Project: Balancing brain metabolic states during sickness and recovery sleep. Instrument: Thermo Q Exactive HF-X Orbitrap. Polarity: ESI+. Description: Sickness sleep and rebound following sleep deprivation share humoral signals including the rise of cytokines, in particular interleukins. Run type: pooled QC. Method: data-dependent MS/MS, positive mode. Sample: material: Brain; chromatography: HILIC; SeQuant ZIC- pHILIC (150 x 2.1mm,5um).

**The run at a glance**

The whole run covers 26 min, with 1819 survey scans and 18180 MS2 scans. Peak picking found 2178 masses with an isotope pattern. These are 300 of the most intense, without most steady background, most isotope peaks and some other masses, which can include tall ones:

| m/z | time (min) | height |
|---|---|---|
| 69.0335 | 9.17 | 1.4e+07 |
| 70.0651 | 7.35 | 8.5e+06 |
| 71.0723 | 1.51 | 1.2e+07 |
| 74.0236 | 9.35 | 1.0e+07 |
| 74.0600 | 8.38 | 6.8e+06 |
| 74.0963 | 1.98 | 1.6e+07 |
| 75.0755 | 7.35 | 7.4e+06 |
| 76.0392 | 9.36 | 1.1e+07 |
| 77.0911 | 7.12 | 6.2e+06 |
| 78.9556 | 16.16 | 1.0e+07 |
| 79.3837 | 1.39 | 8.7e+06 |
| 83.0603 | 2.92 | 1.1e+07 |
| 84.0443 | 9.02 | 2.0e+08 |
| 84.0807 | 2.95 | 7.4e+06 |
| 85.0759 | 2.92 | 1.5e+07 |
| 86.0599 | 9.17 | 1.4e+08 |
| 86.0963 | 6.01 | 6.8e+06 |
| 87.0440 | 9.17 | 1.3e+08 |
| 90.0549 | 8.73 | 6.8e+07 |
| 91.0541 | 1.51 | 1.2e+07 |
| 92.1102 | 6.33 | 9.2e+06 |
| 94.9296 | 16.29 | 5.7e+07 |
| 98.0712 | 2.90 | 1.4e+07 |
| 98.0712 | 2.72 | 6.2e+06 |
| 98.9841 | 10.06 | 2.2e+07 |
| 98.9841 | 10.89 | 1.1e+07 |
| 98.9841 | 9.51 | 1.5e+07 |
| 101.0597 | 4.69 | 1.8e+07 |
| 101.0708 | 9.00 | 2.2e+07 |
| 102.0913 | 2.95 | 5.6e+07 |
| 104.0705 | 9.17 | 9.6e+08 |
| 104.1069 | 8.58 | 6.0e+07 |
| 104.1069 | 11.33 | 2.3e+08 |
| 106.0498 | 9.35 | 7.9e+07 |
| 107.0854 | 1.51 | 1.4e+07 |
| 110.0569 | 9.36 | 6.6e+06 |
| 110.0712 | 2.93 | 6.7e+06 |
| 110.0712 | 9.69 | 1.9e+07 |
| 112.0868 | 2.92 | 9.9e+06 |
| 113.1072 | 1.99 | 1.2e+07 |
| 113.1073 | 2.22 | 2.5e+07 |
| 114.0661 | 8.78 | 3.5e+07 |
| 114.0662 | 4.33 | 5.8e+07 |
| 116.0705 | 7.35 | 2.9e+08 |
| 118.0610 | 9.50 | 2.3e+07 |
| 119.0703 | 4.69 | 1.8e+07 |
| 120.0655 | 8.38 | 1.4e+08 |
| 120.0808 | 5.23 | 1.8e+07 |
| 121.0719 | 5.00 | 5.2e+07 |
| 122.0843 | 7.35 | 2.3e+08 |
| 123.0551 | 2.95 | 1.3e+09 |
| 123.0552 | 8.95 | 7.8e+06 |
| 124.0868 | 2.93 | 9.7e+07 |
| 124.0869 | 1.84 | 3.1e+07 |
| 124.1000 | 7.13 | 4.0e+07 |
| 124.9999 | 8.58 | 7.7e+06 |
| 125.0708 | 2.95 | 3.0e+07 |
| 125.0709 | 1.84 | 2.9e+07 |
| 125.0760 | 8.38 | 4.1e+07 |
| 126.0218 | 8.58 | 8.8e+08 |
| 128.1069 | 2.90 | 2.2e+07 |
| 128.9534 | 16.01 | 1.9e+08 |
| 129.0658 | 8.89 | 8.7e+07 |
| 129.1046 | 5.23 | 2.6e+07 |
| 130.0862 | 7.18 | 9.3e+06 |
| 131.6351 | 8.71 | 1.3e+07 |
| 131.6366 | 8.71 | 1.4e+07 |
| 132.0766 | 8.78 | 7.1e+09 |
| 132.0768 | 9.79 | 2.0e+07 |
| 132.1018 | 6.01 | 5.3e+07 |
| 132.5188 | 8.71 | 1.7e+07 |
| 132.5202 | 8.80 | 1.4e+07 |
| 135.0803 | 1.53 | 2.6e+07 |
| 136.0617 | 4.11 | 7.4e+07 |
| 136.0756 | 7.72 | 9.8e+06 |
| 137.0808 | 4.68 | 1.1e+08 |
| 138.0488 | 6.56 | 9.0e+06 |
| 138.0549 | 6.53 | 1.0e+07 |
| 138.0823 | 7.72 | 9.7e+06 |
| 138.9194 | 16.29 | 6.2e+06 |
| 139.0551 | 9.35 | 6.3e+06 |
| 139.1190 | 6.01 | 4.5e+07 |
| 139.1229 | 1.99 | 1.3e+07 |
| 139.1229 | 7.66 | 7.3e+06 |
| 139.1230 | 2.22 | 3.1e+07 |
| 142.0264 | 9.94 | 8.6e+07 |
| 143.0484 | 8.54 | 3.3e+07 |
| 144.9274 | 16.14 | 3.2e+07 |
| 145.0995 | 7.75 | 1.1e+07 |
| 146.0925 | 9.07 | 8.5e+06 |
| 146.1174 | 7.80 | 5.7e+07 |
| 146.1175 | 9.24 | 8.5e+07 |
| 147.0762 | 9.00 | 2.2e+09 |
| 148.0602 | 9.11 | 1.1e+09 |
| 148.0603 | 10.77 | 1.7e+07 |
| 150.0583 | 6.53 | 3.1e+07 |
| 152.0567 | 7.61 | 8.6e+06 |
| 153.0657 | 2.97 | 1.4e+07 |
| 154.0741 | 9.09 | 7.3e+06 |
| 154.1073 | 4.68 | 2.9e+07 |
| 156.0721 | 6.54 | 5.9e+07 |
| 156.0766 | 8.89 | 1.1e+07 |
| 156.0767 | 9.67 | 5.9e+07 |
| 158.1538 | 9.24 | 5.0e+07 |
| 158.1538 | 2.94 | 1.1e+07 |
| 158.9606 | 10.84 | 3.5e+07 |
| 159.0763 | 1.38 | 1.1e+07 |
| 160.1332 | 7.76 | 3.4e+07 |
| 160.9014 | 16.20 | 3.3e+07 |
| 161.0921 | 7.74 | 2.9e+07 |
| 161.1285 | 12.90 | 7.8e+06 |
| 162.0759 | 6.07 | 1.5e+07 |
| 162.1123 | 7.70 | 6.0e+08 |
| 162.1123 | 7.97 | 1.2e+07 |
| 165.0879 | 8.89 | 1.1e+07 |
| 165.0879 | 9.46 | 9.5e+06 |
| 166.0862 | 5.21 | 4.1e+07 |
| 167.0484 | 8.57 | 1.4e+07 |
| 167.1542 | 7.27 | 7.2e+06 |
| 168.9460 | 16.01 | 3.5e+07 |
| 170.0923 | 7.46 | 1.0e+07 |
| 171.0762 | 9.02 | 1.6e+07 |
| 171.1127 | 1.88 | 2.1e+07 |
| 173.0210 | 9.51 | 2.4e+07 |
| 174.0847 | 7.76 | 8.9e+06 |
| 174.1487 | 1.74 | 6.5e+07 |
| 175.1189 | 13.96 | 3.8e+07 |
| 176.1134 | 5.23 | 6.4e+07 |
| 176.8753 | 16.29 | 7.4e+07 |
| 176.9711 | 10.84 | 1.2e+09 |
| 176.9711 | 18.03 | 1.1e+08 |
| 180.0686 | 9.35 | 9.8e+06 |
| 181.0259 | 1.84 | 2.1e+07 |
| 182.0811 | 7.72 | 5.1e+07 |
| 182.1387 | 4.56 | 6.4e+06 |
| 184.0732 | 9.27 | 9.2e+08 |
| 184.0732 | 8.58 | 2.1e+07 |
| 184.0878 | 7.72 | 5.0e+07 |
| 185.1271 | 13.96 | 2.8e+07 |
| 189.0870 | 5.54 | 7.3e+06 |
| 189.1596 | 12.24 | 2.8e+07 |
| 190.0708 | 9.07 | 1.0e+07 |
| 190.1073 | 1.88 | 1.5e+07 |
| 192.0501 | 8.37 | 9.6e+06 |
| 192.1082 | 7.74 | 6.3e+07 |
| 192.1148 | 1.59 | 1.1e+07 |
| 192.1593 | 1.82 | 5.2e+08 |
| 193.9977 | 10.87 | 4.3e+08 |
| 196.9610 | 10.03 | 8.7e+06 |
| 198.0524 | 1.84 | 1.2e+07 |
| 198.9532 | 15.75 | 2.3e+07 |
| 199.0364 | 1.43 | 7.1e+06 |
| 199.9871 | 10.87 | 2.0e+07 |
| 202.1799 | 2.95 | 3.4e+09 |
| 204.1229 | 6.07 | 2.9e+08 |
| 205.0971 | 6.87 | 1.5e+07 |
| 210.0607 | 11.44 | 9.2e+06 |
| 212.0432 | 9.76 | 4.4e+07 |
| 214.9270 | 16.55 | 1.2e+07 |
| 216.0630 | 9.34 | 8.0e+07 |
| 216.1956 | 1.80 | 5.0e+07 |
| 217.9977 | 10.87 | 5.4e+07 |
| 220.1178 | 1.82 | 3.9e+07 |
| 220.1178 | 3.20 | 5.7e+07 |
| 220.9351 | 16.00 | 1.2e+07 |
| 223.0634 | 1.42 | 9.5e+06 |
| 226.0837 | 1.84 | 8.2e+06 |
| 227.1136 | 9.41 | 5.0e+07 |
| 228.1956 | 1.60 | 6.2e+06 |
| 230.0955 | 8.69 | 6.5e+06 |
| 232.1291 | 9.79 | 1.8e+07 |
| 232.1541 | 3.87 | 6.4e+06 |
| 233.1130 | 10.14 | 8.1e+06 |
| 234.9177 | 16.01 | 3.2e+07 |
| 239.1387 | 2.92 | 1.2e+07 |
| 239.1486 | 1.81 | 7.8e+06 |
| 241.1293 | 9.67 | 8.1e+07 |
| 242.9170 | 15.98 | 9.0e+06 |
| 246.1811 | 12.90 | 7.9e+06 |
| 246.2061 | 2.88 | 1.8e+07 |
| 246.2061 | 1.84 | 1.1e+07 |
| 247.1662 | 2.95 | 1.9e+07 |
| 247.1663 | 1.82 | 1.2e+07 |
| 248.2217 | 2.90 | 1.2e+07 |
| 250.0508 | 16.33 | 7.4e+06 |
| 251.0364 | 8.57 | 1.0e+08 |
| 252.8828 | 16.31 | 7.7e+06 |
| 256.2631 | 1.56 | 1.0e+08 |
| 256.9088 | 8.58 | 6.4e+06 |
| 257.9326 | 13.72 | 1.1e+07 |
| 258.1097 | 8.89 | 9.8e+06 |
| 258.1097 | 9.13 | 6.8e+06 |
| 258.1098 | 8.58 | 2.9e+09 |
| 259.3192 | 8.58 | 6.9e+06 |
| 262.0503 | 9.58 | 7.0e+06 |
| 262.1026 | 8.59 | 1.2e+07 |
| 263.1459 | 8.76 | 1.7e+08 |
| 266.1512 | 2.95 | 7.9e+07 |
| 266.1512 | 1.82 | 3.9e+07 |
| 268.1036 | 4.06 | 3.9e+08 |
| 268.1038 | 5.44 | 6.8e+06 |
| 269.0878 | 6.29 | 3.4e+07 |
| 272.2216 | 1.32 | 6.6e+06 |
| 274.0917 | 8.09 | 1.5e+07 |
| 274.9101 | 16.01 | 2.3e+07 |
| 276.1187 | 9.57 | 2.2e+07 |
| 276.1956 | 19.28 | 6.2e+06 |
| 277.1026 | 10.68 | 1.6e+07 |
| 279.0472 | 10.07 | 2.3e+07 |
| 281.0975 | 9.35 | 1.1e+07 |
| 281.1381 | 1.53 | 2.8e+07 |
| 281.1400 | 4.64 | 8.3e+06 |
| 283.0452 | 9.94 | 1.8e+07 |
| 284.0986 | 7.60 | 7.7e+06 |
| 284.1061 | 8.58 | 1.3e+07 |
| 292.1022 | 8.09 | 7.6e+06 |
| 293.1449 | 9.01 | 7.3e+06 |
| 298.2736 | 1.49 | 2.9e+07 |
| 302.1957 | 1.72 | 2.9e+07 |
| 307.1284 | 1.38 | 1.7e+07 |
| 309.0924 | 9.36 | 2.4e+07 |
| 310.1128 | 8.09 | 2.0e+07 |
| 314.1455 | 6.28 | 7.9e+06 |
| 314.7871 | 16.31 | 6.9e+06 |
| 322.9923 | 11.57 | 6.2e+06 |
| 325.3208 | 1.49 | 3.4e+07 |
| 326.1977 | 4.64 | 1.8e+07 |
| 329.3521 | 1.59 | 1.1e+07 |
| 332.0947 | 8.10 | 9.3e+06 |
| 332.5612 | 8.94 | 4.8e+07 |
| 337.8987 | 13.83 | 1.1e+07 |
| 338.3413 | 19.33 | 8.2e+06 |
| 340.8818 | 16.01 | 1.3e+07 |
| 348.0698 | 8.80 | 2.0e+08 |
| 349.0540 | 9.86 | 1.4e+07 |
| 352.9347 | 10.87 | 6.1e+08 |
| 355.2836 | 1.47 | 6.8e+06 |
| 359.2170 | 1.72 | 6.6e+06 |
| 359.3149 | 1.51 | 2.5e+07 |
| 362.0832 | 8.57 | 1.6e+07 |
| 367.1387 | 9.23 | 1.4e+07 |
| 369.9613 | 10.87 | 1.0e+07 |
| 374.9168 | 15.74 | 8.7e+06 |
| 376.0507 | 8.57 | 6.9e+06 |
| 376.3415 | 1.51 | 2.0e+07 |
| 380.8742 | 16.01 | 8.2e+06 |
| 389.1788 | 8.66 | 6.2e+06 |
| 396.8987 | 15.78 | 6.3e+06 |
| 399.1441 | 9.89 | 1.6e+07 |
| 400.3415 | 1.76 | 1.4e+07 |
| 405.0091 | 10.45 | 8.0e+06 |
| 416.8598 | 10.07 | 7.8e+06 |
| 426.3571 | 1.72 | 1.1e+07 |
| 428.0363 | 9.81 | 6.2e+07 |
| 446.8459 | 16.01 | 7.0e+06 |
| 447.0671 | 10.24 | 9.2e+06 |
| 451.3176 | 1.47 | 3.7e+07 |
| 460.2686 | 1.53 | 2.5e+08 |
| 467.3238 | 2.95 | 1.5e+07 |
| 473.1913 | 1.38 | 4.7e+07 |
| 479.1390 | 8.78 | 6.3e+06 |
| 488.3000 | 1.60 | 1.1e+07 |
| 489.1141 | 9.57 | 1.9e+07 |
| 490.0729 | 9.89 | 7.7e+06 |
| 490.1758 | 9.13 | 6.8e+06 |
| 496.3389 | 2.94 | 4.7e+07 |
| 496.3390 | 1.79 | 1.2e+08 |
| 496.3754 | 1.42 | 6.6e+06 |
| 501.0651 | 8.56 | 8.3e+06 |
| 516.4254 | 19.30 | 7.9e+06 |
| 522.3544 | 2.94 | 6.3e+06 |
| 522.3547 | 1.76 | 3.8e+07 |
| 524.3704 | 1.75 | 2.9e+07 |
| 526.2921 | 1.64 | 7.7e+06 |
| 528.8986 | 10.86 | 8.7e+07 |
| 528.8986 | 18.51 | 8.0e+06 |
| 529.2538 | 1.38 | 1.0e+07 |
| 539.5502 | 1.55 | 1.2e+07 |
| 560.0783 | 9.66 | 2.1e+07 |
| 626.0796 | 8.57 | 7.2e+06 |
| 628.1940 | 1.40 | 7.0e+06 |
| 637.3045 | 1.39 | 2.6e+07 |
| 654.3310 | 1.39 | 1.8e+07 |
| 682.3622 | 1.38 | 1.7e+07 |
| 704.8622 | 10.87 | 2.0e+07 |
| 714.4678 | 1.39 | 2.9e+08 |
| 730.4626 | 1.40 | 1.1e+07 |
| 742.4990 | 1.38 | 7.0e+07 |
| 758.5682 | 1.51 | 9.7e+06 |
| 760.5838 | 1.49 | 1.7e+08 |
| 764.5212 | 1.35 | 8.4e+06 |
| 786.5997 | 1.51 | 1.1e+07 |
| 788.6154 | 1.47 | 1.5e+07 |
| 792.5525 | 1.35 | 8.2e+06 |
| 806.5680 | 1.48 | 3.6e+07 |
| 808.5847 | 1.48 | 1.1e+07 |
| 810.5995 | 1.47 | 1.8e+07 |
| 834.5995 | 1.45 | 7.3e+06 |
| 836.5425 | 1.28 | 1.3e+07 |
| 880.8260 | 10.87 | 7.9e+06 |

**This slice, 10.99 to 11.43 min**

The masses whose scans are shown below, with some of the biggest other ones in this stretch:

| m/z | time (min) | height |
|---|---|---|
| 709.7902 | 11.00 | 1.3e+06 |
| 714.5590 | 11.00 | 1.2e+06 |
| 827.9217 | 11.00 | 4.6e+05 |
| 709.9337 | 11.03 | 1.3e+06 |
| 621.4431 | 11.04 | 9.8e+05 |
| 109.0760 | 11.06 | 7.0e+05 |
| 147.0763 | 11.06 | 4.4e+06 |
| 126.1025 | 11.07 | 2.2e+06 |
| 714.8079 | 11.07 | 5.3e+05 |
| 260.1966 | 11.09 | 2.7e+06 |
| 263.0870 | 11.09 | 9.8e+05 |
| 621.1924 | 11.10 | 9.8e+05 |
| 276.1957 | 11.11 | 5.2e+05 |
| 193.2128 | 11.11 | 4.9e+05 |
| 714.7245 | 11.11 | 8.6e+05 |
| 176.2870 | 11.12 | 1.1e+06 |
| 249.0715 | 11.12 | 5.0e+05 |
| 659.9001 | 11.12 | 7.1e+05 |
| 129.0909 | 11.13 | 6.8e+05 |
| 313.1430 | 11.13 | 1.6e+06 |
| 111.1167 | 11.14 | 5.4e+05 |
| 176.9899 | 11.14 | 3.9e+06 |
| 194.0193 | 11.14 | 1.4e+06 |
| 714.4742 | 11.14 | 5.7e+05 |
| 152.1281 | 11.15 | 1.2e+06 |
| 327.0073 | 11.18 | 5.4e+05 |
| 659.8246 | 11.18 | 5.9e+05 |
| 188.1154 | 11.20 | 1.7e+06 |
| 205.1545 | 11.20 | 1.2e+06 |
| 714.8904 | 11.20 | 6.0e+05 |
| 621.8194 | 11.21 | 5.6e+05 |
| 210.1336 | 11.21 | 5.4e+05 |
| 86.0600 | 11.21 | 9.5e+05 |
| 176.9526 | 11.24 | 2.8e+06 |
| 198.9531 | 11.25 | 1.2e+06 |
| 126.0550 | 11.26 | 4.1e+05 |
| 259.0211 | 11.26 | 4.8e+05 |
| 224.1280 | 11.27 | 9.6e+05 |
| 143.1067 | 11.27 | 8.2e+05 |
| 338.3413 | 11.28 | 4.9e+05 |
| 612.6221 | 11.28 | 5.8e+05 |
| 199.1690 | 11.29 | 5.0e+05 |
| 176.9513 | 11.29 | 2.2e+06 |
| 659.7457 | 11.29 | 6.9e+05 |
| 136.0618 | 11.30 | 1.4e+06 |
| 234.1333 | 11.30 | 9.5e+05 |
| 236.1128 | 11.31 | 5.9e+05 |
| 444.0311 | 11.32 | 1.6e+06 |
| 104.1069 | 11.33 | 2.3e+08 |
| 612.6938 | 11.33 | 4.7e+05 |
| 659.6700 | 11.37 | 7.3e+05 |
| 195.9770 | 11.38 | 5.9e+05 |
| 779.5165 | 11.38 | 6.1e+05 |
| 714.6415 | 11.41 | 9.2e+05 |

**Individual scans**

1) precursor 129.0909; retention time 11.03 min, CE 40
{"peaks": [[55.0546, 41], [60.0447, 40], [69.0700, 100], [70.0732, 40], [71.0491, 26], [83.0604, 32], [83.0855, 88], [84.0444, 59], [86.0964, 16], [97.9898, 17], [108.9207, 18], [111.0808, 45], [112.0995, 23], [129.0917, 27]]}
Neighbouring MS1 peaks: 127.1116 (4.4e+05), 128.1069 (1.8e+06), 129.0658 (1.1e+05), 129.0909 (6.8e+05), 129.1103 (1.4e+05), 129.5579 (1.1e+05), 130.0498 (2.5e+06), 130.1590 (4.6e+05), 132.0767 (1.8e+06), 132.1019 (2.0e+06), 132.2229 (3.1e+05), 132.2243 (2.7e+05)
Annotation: Mass differences fit H2O to 111.0808, CH2O2 to 83.0855, C2H4O2 to 69.0700. Fragments with one fitting formula: 111.0808 C7H11O+, 84.0444 C4H6NO+, 83.0855 C6H11+, 83.0604 C4H7N2+, 71.0491 C4H7O+, 69.0700 C5H9+, 60.0447 C2H6NO+, 55.0546 C4H7+. Often a marker: 84.0444 (glutamate or glutamine fragment); isomers are possible. Formula: undetermined. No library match.

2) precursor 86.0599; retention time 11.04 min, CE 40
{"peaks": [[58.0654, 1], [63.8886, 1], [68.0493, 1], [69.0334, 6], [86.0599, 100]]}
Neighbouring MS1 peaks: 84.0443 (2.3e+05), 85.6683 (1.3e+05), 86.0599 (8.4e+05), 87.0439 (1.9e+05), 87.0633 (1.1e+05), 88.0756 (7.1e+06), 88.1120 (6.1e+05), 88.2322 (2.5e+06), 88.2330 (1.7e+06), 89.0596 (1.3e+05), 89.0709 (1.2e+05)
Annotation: The ion is C4H8NO+. Possibly formed in the source.
Peaks:
  58.0654 C3H8N+ (CO lost)
  68.0493 C4H6N+ (H2O lost)
  69.0334 C4H5O+ (NH3 lost)
  86.0599 C4H8NO+ (precursor)

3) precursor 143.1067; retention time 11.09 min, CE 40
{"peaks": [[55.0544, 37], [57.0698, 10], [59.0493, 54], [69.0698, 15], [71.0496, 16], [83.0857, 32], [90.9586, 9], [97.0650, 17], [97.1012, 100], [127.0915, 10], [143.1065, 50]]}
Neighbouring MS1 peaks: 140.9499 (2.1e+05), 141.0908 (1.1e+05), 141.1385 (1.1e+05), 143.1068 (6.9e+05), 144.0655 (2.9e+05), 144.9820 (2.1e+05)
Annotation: Ion C8H15O2+, likely [M+H]+ of C8H14O2; structure open.
Peaks:
  55.0544 C4H7+ (C4H8O2 lost)
  57.0698 C4H9+ (C4H6O2 lost)
  59.0493 C3H7O+ (C5H8O lost)
  69.0698 C5H9+ (C3H6O2 lost)
  71.0496 C4H7O+ (C4H8O lost)
  83.0857 C6H11+ (C2H4O2 lost)
  97.0650 C6H9O+ (C2H6O lost)
  97.1012 C7H13+ (CH2O2 lost)
  143.1065 C8H15O2+ (precursor)

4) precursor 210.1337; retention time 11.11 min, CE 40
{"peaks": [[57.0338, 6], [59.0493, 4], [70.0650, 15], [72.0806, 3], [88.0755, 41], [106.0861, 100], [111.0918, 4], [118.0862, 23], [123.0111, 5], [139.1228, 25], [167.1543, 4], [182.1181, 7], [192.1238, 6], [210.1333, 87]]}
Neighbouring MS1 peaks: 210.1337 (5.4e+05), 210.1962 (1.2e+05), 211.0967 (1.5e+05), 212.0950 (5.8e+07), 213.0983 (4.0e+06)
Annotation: The ion is C8H20NO5+. Likely class: Organonitrogen compounds.
Peaks:
  57.0338 C3H5O+
  70.0650 C4H8N+
  88.0755 C4H10NO+ (C4H10O4 lost)
  106.0861 C4H12NO2+ (C4H8O3 lost)
  118.0862 C5H12NO2+ (C3H8O3 lost)
  192.1238 C8H18NO4+ (H2O lost)
  210.1333 C8H20NO5+ (precursor)

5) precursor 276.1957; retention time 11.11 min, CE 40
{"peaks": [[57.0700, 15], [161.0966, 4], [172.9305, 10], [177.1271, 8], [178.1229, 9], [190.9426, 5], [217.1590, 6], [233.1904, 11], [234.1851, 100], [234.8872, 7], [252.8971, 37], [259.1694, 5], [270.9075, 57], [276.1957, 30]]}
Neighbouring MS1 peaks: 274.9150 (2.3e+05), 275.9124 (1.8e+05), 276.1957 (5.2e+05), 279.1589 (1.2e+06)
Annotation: The ion is C17H26NO2+.
Peaks:
  57.0700 C4H9+
  177.1271 C12H17O+ (C5H9NO lost)
  178.1229 C11H16NO+ (C6H10O lost)
  217.1590 C15H21O+ (C2H5NO lost)
  233.1904 C16H25O+ (HNCO lost)
  234.1851 C15H24NO+ (C2H2O lost)
  259.1694 C17H23O2+ (NH3 lost)
  276.1957 C17H26NO2+ (precursor)
Ranked candidates for C17H25NO2 [M+H]+:
  0.10 CC(C)(C)c1cc(C2CC(=O)N2)cc(C(C)(C)C)c1O (in silico)
  0.03 3-(3,5-ditert-butyl-2-hydroxyphenyl)prop-2-enamide, CC(C)(C)c1cc(C=CC(N)=O)c(O)c(C(C)(C)C)c1
  0.87 other

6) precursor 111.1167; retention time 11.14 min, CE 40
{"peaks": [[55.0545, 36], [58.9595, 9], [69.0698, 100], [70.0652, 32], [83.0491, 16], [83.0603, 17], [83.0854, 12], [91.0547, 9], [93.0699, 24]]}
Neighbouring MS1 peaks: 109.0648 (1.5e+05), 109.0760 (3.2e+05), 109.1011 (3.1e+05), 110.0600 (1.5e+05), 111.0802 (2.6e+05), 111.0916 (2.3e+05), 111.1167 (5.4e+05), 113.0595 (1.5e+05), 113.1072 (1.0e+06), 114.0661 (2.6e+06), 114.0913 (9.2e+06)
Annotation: Mass differences fit C2H4 to 83.0854, C3H6 to 69.0698, C4H8 to 55.0545. Fragments with one fitting formula: 83.0854 C6H11+, 69.0698 C5H9+, 55.0545 C4H7+. Formula: undetermined. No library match.

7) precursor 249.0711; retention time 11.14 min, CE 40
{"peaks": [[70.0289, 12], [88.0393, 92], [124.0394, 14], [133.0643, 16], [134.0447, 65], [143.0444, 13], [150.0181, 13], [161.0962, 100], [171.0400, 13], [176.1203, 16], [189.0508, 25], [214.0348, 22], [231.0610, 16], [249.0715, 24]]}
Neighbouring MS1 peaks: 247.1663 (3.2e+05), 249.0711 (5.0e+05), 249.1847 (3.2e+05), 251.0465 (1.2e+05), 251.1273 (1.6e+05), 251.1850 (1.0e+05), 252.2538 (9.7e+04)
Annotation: The ion is C8H13N2O7+.
Peaks:
  70.0289 C3H4NO+ (C5H9NO6 lost)
  88.0393 C3H6NO2+ (C5H7NO5 lost)
  124.0394 C6H6NO2+ (C2H7NO5 lost)
  134.0447 C4H8NO4+ (C4H5NO3 lost)
  143.0444 C5H7N2O3+ (C3H6O4 lost)
  150.0181 C7H4NO3+
  171.0400 C6H7N2O4+ (C2H6O3 lost)
  189.0508 C6H9N2O5+ (C2H4O2 lost)
  214.0348 C8H8NO6+ (H2O + NH3 lost)
  231.0610 C8H11N2O6+ (H2O lost)
  249.0715 C8H13N2O7+ (precursor)

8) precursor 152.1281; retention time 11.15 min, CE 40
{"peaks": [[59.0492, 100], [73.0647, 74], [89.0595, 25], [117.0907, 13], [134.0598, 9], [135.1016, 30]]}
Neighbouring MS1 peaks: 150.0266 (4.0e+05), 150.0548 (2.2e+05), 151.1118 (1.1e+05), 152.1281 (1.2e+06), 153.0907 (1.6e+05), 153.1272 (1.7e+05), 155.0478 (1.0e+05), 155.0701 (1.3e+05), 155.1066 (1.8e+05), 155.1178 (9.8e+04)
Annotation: Ion C6H18NO3+, likely [M+NH4]+ of C6H14O3; structure open. Likely class: Organooxygen compounds.
Peaks:
  59.0492 C3H7O+
  73.0647 C4H9O+
  89.0595 C4H9O2+
  117.0907 C6H13O2+ (H2O + NH3 lost)
  135.1016 C6H15O3+ (NH3 lost)

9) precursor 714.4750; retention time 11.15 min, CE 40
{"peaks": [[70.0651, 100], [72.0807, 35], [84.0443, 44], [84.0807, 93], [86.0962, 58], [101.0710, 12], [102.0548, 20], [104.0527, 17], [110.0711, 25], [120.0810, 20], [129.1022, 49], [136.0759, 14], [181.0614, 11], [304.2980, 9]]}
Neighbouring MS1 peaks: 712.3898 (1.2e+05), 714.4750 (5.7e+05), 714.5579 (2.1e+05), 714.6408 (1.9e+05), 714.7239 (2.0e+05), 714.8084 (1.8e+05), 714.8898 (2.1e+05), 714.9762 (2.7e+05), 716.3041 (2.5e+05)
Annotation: Fragments with one fitting formula: 136.0759 C8H10NO+, 129.1022 C6H13N2O+, 120.0810 C8H10N+, 110.0711 C5H8N3+, 102.0548 C4H8NO2+, 101.0710 C4H9N2O+, 86.0962 C5H12N+, 84.0807 C5H10N+, 84.0443 C4H6NO+, 72.0807 C4H10N+, 70.0651 C4H8N+. Often a marker: 120.0810 (phenylalanine immonium), 110.0711 (histidine immonium), 86.0962 (leucine or isoleucine immonium); isomers are possible. Formula: undetermined. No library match. The spectrum may be mixed.

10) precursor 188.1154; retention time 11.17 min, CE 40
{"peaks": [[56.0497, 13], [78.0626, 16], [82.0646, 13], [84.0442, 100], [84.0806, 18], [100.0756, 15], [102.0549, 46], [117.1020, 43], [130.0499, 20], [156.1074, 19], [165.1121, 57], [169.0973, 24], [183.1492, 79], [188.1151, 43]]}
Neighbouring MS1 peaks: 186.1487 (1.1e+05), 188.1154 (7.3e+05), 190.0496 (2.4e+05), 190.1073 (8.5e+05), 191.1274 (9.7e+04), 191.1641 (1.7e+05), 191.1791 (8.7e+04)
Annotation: Fragments with one fitting formula: 130.0499 C5H8NO3+, 117.1020 C5H13N2O+, 84.0806 C5H10N+, 82.0646 C5H8N+, 56.0497 C3H6N+. Often a marker: 84.0806 (lysine or pipecolate immonium); isomers are possible. Formula: undetermined. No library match.

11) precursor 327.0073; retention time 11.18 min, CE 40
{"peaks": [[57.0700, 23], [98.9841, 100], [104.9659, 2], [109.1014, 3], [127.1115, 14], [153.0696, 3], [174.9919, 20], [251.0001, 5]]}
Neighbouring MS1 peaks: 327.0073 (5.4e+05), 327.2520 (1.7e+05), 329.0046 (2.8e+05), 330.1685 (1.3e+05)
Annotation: The ion is C9H19Cl3O4P+.
Peaks:
  57.0700 C4H9+
  127.1115 C8H15O+
Ranked candidates for C9H18Cl3O4P [M+H]+:
  0.28 Tris(1-chloro-2-propyl)phosphate, CC(CCl)OP(=O)(OC(C)CCl)OC(C)CCl
  0.05 bis(1-chloropropan-2-yl) 2-chloropropyl phosphate, CC(Cl)COP(=O)(OC(C)CCl)OC(C)CCl
  0.04 Tris(2-chloropropyl) phosphate, CC(Cl)COP(=O)(OCC(C)Cl)OCC(C)Cl
  0.63 other

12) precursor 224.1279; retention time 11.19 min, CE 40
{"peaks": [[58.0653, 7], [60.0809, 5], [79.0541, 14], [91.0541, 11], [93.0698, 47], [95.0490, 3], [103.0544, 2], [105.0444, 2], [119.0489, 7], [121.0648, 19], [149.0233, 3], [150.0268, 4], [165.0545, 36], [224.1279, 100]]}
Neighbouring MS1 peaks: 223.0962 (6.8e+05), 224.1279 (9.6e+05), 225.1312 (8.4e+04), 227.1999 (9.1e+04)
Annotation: The ion is C12H18NO3+.
Peaks:
  58.0653 C3H8N+ (C9H10O3 lost)
  60.0809 C3H10N+ (C9H8O3 lost)
  79.0541 C6H7+ (C6H11NO3 lost)
  91.0541 C7H7+ (C5H11NO3 lost)
  93.0698 C7H9+ (C5H9NO3 lost)
  95.0490 C6H7O+ (C6H11NO2 lost)
  103.0544 C8H7+ (C4H11NO3 lost)
  119.0489 C8H7O+ (C4H11NO2 lost)
  121.0648 C8H9O+ (C4H9NO2 lost)
  165.0545 C9H9O3+ (C3H9N lost)
  224.1279 C12H18NO3+ (precursor)
Ranked candidates for C12H18NO3 [M]+:
  0.10 tyrosine betaine, C[N+](C)(C)C(Cc1ccc(O)cc1)C(=O)O
  0.05 C[N+](C)(C)CC(OC(=O)O)c1ccccc1 (in silico)
  0.85 other

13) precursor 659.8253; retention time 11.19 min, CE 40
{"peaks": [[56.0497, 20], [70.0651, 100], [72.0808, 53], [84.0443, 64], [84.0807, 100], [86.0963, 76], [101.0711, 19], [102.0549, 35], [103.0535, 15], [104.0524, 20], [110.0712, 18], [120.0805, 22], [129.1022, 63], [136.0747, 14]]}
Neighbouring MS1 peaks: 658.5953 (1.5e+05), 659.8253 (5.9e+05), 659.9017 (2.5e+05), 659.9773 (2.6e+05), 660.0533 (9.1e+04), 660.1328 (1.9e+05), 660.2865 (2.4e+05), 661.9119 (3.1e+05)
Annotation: Fragments with one fitting formula: 129.1022 C6H13N2O+, 120.0805 C8H10N+, 110.0712 C5H8N3+, 102.0549 C4H8NO2+, 101.0711 C4H9N2O+, 86.0963 C5H12N+, 84.0807 C5H10N+, 84.0443 C4H6NO+, 72.0808 C4H10N+, 70.0651 C4H8N+, 56.0497 C3H6N+. Often a marker: 120.0805 (phenylalanine immonium), 110.0712 (histidine immonium), 86.0963 (leucine or isoleucine immonium); isomers are possible. Formula: undetermined. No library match. The spectrum may be mixed.

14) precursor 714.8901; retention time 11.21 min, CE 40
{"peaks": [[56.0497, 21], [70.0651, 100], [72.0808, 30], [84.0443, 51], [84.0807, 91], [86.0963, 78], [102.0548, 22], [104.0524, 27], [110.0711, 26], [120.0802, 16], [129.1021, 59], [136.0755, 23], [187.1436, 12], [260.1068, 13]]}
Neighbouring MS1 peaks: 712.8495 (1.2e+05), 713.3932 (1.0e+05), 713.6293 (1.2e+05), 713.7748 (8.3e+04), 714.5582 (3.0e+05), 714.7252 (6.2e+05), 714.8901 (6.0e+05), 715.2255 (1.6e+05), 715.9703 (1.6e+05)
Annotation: Fragments with one fitting formula: 136.0755 C8H10NO+, 129.1021 C6H13N2O+, 120.0802 C8H10N+, 110.0711 C5H8N3+, 102.0548 C4H8NO2+, 86.0963 C5H12N+, 84.0807 C5H10N+, 84.0443 C4H6NO+, 72.0808 C4H10N+, 70.0651 C4H8N+, 56.0497 C3H6N+. Often a marker: 136.0755 (tyrosine immonium), 120.0802 (phenylalanine immonium), 110.0711 (histidine immonium); isomers are possible. Formula: undetermined. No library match. The spectrum may be mixed.

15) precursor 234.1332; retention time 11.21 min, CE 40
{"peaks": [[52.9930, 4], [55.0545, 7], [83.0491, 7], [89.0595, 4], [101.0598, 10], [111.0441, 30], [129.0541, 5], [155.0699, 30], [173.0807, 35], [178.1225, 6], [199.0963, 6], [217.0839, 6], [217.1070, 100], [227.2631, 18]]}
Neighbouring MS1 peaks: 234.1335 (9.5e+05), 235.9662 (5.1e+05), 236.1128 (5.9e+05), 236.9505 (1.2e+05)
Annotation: The ion is C10H20NO5+.
Peaks:
  55.0545 C4H7+ (C6H13NO5 lost)
  83.0491 C5H7O+ (C5H13NO4 lost)
  89.0595 C4H9O2+ (C6H11NO3 lost)
  101.0598 C5H9O2+ (C5H11NO3 lost)
  111.0441 C6H7O2+
  129.0541 C6H9O3+ (C4H11NO2 lost)
  155.0699 C8H11O3+
  173.0807 C8H13O4+ (C2H7NO lost)
  199.0963 C10H15O4+ (H2O + NH3 lost)
  217.1070 C10H17O5+ (NH3 lost)

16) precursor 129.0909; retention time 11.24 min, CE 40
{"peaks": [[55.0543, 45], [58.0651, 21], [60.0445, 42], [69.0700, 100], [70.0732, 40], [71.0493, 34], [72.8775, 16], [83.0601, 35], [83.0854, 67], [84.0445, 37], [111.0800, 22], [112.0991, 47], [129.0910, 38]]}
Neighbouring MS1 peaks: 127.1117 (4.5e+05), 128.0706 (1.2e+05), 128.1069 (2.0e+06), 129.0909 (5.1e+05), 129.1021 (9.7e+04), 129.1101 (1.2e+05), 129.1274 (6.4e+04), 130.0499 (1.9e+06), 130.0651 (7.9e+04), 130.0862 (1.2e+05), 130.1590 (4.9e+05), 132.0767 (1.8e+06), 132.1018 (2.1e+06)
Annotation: Ion C7H13O2+, likely [M+H]+ of C7H12O2; structure open. Likely class: Lactones.
Peaks:
  55.0543 C4H7+ (C3H6O2 lost)
  69.0700 C5H9+ (C2H4O2 lost)
  71.0493 C4H7O+ (C3H6O lost)
  83.0854 C6H11+ (CH2O2 lost)
  111.0800 C7H11O+ (H2O lost)
  129.0910 C7H13O2+ (precursor)

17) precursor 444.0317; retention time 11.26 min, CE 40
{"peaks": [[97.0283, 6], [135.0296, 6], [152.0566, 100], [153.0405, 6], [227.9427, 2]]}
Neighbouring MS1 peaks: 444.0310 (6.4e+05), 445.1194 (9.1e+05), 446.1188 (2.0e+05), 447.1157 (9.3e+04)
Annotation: [M+H]+ of Guanosine diphosphate (C10H15N5O11P2); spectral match. Nc1nc(=O)c2ncn(C3OC(COP(=O)(O)OP(=O)(O)O)C(O)C3O)c2[nH]1.
Peaks:
  97.0283 C5H5O2+
  152.0566 C5H6N5O+ protonated guanine
  153.0405 C5H5N4O2+

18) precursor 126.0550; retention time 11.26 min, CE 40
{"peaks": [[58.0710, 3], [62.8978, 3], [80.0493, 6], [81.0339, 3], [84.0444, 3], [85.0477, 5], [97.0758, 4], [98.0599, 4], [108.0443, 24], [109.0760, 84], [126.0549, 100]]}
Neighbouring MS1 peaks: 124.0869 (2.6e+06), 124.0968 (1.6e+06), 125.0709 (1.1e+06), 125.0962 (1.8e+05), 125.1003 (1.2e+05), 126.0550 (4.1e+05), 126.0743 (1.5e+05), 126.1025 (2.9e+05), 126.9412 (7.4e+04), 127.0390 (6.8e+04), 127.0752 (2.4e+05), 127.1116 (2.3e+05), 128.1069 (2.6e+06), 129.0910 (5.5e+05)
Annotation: Best ion formula, uncertain: C6H8NO2+. The call may need more than this one scan. The spectrum may be mixed.

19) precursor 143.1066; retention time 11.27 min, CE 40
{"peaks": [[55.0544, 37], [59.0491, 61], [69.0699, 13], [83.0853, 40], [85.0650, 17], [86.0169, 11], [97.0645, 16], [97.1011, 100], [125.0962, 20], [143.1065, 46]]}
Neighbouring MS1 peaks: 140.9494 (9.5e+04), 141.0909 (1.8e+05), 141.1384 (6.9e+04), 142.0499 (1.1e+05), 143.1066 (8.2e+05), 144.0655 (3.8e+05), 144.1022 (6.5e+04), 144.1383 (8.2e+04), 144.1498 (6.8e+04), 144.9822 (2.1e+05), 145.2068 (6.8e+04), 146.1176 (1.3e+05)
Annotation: Ion C8H15O2+, likely [M+H]+ of C8H14O2; structure open.
Peaks:
  55.0544 C4H7+ (C4H8O2 lost)
  59.0491 C3H7O+ (C5H8O lost)
  69.0699 C5H9+ (C3H6O2 lost)
  83.0853 C6H11+ (C2H4O2 lost)
  85.0650 C5H9O+ (C3H6O lost)
  97.0645 C6H9O+ (C2H6O lost)
  97.1011 C7H13+ (CH2O2 lost)
  125.0962 C8H13O+ (H2O lost)
  143.1065 C8H15O2+ (precursor)

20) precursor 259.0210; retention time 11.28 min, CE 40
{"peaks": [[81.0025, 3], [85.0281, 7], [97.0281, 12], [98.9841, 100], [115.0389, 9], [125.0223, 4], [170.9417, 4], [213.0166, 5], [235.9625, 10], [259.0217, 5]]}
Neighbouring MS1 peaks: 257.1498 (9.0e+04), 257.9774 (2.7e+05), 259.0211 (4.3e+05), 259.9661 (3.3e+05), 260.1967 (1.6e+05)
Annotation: The ion is C6H12O9P+. Likely class: Organooxygen compounds.
Peaks:
  85.0281 C4H5O2+ (C2H7O7P lost)
  97.0281 C5H5O2+
  98.9841 H4O4P+ (C6H8O5 lost)
  115.0389 C5H7O3+ (CH5O6P lost)
  213.0166 C5H10O7P+ (CH2O2 lost)
  259.0217 C6H12O9P+ (precursor)

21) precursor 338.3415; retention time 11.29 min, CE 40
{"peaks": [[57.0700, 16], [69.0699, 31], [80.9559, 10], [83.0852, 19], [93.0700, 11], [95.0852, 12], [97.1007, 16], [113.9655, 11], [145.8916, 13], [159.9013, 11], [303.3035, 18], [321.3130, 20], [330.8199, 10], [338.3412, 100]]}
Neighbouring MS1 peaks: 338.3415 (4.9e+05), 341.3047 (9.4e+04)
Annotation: The ion is C22H44NO+.
Peaks:
  57.0700 C4H9+
  69.0699 C5H9+
  83.0852 C6H11+
  93.0700 C7H9+
  95.0852 C7H11+
  97.1007 C7H13+
  303.3035 C22H39+ (H2O + NH3 lost)
  338.3412 C22H44NO+ (precursor)

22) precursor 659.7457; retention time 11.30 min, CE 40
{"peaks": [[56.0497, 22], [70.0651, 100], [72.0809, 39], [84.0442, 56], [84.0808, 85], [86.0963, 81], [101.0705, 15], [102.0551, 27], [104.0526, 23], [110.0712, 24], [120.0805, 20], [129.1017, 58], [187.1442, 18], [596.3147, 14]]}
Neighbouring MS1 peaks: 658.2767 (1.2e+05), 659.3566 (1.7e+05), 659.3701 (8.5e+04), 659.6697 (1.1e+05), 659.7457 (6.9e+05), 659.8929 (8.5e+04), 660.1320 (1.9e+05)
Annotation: Fragments with one fitting formula: 120.0805 C8H10N+, 110.0712 C5H8N3+, 102.0551 C4H8NO2+, 101.0705 C4H9N2O+, 86.0963 C5H12N+, 84.0808 C5H10N+, 84.0442 C4H6NO+, 72.0809 C4H10N+, 70.0651 C4H8N+, 56.0497 C3H6N+. Often a marker: 120.0805 (phenylalanine immonium), 110.0712 (histidine immonium), 86.0963 (leucine or isoleucine immonium); isomers are possible. Formula: undetermined. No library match.

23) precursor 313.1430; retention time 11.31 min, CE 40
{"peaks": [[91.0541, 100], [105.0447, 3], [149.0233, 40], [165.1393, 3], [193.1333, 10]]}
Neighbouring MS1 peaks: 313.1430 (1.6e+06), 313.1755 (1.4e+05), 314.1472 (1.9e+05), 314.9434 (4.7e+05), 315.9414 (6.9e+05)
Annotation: Likely Benzyl butyl phthalate, CCCCOC(=O)c1ccccc1C(=O)OCc1ccccc1 or a close isomer (C19H20O4, [M+H]+).
Peaks:
  91.0541 C7H7+
  149.0233 C8H5O3+ (C11H16O lost)

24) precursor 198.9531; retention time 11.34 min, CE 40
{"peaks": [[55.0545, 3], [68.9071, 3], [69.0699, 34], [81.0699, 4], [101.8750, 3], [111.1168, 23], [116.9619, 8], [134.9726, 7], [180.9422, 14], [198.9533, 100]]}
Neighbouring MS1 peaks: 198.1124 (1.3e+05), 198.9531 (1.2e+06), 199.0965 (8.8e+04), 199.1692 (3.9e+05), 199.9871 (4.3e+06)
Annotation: The ion is CH6NaO6P2+.

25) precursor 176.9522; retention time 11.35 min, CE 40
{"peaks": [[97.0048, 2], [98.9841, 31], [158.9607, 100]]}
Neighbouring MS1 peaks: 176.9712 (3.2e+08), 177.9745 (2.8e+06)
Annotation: Likely inorganic or metal-containing ion. The spectrum may be mixed.

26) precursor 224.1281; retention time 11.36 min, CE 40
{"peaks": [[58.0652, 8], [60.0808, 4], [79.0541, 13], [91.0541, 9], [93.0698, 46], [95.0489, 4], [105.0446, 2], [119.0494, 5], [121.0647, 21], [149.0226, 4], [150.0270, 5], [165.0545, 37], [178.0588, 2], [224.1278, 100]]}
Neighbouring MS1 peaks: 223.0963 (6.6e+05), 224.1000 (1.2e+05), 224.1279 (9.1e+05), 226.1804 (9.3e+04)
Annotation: The ion is C12H18NO3+.
Peaks:
  58.0652 C3H8N+ (C9H10O3 lost)
  60.0808 C3H10N+ (C9H8O3 lost)
  79.0541 C6H7+ (C6H11NO3 lost)
  91.0541 C7H7+ (C5H11NO3 lost)
  93.0698 C7H9+ (C5H9NO3 lost)
  95.0489 C6H7O+ (C6H11NO2 lost)
  119.0494 C8H7O+ (C4H11NO2 lost)
  121.0647 C8H9O+ (C4H9NO2 lost)
  165.0545 C9H9O3+ (C3H9N lost)
  224.1278 C12H18NO3+ (precursor)
Ranked candidates for C12H18NO3 [M]+:
  0.10 tyrosine betaine, C[N+](C)(C)C(Cc1ccc(O)cc1)C(=O)O
  0.05 C[N+](C)(C)CC(OC(=O)O)c1ccccc1 (in silico)
  0.85 other

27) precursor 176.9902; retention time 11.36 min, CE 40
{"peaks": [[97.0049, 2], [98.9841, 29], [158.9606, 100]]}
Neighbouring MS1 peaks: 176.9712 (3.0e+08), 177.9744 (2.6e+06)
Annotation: Likely inorganic or metal-containing ion. The spectrum may be mixed.

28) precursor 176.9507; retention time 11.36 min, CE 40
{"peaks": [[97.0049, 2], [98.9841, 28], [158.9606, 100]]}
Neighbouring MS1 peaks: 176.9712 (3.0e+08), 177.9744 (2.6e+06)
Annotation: Likely inorganic or metal-containing ion. The spectrum may be mixed.

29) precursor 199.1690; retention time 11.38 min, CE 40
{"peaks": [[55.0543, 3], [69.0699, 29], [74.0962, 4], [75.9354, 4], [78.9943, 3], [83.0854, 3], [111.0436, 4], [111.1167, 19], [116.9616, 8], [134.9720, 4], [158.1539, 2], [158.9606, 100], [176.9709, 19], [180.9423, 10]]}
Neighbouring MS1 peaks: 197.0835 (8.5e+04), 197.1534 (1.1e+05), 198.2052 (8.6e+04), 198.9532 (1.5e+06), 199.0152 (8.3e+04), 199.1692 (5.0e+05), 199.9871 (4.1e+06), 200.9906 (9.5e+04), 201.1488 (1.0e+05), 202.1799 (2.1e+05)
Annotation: Ion C12H23O2+, likely [M+H]+ of C12H22O2; structure open. Much of the strong signal is not assigned to this ion. The spectrum may be mixed.

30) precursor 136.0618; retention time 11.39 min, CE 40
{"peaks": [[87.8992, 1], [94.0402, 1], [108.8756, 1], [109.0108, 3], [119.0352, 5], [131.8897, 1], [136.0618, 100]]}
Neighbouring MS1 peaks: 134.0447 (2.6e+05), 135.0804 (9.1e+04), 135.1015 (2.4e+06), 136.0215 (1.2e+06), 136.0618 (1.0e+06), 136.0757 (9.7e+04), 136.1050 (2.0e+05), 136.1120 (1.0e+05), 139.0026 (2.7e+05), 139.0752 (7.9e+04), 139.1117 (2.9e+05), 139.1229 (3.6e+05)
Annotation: The ion is C5H6N5+.
Peaks:
  94.0402 C4H4N3+ (CH2N2 lost)
  119.0352 C5H3N4+ (NH3 lost)
  136.0618 C5H6N5+ (precursor)

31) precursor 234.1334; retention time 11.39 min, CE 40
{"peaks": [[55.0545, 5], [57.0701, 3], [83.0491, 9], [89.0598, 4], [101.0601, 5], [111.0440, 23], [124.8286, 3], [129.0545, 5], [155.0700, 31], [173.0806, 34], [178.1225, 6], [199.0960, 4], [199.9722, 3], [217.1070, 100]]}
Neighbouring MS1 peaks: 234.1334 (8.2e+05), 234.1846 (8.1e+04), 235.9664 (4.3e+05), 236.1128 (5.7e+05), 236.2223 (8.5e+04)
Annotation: The ion is C10H20NO5+.
Peaks:
  55.0545 C4H7+ (C6H13NO5 lost)
  83.0491 C5H7O+ (C5H13NO4 lost)
  89.0598 C4H9O2+ (C6H11NO3 lost)
  101.0601 C5H9O2+ (C5H11NO3 lost)
  111.0440 C6H7O2+
  129.0545 C6H9O3+ (C4H11NO2 lost)
  155.0700 C8H11O3+
  173.0806 C8H13O4+ (C2H7NO lost)
  199.0960 C10H15O4+ (H2O + NH3 lost)
  217.1070 C10H17O5+ (NH3 lost)

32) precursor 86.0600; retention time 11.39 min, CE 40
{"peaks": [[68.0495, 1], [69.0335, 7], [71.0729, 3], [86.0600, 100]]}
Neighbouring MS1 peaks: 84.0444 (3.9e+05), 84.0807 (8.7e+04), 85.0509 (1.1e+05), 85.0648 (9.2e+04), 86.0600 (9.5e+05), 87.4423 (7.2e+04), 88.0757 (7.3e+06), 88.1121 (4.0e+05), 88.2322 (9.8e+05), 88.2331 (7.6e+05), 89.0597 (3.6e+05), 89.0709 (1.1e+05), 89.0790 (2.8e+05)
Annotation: Ion C4H8NO+, likely [M+H]+ of C4H7NO; structure open.
Peaks:
  68.0495 C4H6N+ (H2O lost)
  69.0335 C4H5O+ (NH3 lost)
  86.0600 C4H8NO+ (precursor)

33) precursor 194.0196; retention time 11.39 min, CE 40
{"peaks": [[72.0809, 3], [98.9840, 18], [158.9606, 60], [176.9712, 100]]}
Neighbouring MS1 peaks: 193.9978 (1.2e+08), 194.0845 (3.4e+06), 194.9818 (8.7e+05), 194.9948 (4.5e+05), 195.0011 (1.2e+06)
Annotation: Likely inorganic or metal-containing ion. The spectrum may be mixed.

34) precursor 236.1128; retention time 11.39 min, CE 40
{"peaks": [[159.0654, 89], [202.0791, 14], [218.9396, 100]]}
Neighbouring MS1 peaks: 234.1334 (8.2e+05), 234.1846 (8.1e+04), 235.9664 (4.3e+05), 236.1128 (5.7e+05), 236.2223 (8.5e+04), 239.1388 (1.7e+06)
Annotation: Best ion formula, uncertain: C9H18NO6+.

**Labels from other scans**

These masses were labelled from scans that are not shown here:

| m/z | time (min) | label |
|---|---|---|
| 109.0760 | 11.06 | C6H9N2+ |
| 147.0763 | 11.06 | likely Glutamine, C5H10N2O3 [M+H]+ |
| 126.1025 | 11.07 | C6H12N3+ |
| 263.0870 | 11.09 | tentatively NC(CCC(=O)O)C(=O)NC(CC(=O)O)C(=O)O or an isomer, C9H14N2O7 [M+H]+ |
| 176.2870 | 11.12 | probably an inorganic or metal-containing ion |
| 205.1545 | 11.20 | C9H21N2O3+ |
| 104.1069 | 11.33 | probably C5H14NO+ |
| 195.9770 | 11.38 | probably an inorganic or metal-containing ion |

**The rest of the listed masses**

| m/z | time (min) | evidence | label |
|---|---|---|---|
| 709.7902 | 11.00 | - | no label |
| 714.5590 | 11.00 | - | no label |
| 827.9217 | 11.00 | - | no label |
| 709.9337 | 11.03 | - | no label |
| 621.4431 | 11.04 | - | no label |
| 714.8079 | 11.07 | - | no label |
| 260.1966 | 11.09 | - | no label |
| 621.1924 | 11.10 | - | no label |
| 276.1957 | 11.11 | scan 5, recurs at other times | C17H26NO2+ (perhaps background, or a peak's tail) |
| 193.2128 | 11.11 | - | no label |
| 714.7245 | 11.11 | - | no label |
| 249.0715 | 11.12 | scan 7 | C8H13N2O7+ |
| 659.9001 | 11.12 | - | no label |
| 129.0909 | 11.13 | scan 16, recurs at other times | probably C7H12O2 [M+H]+ (perhaps background, or a peak's tail) |
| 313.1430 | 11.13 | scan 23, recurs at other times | likely Benzyl butyl phthalate or an isomer, C19H20O4 [M+H]+, usually a lab contaminant (perhaps background, or a peak's tail) |
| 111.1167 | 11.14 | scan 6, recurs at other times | no label (perhaps background, or a peak's tail) |
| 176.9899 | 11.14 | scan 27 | probably an inorganic or metal-containing ion |
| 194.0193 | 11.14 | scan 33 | probably an inorganic or metal-containing ion |
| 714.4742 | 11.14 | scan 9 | no label |
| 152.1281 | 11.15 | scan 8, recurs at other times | probably C6H14O3 [M+NH4]+ (perhaps background, or a peak's tail) |
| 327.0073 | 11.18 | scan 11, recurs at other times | C9H19Cl3O4P+ (perhaps background, or a peak's tail) |
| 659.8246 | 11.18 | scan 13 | no label |
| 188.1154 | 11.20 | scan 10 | no label |
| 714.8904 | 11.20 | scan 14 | no label |
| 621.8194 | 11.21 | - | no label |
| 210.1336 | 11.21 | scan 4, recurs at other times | C8H20NO5+ (perhaps background, or a peak's tail) |
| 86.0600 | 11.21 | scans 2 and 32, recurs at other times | probably C4H7NO [M+H]+ (perhaps background, or a peak's tail) |
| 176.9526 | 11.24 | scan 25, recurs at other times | probably an inorganic or metal-containing ion (perhaps background, or a peak's tail) |
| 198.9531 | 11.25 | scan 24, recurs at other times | probably CH6NaO6P2+ (perhaps background, or a peak's tail) |
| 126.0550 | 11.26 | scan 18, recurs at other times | tentatively C6H8NO2+ (the spectrum may be mixed) (perhaps background, or a peak's tail) |
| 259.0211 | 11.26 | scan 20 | C6H12O9P+ |
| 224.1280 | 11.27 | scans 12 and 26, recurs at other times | C12H18NO3+ (perhaps background, or a peak's tail) |
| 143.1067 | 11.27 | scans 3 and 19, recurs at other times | probably C8H14O2 [M+H]+ (perhaps background, or a peak's tail) |
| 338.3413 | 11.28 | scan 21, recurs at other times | C22H44NO+ (perhaps background, or a peak's tail) |
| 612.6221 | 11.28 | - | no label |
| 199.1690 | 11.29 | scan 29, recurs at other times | probably C12H22O2 [M+H]+ (the spectrum may be mixed) (perhaps background, or a peak's tail) |
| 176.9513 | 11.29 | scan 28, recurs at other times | probably an inorganic or metal-containing ion (perhaps background, or a peak's tail) |
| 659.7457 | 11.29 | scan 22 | no label |
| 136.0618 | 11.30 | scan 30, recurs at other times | C5H6N5+ (perhaps background, or a peak's tail) |
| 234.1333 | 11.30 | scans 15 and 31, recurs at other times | C10H20NO5+ (perhaps background, or a peak's tail) |
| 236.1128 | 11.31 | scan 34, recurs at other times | tentatively C9H18NO6+ (perhaps background, or a peak's tail) |
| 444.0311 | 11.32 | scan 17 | putatively Guanosine diphosphate, C10H15N5O11P2 [M+H]+ |
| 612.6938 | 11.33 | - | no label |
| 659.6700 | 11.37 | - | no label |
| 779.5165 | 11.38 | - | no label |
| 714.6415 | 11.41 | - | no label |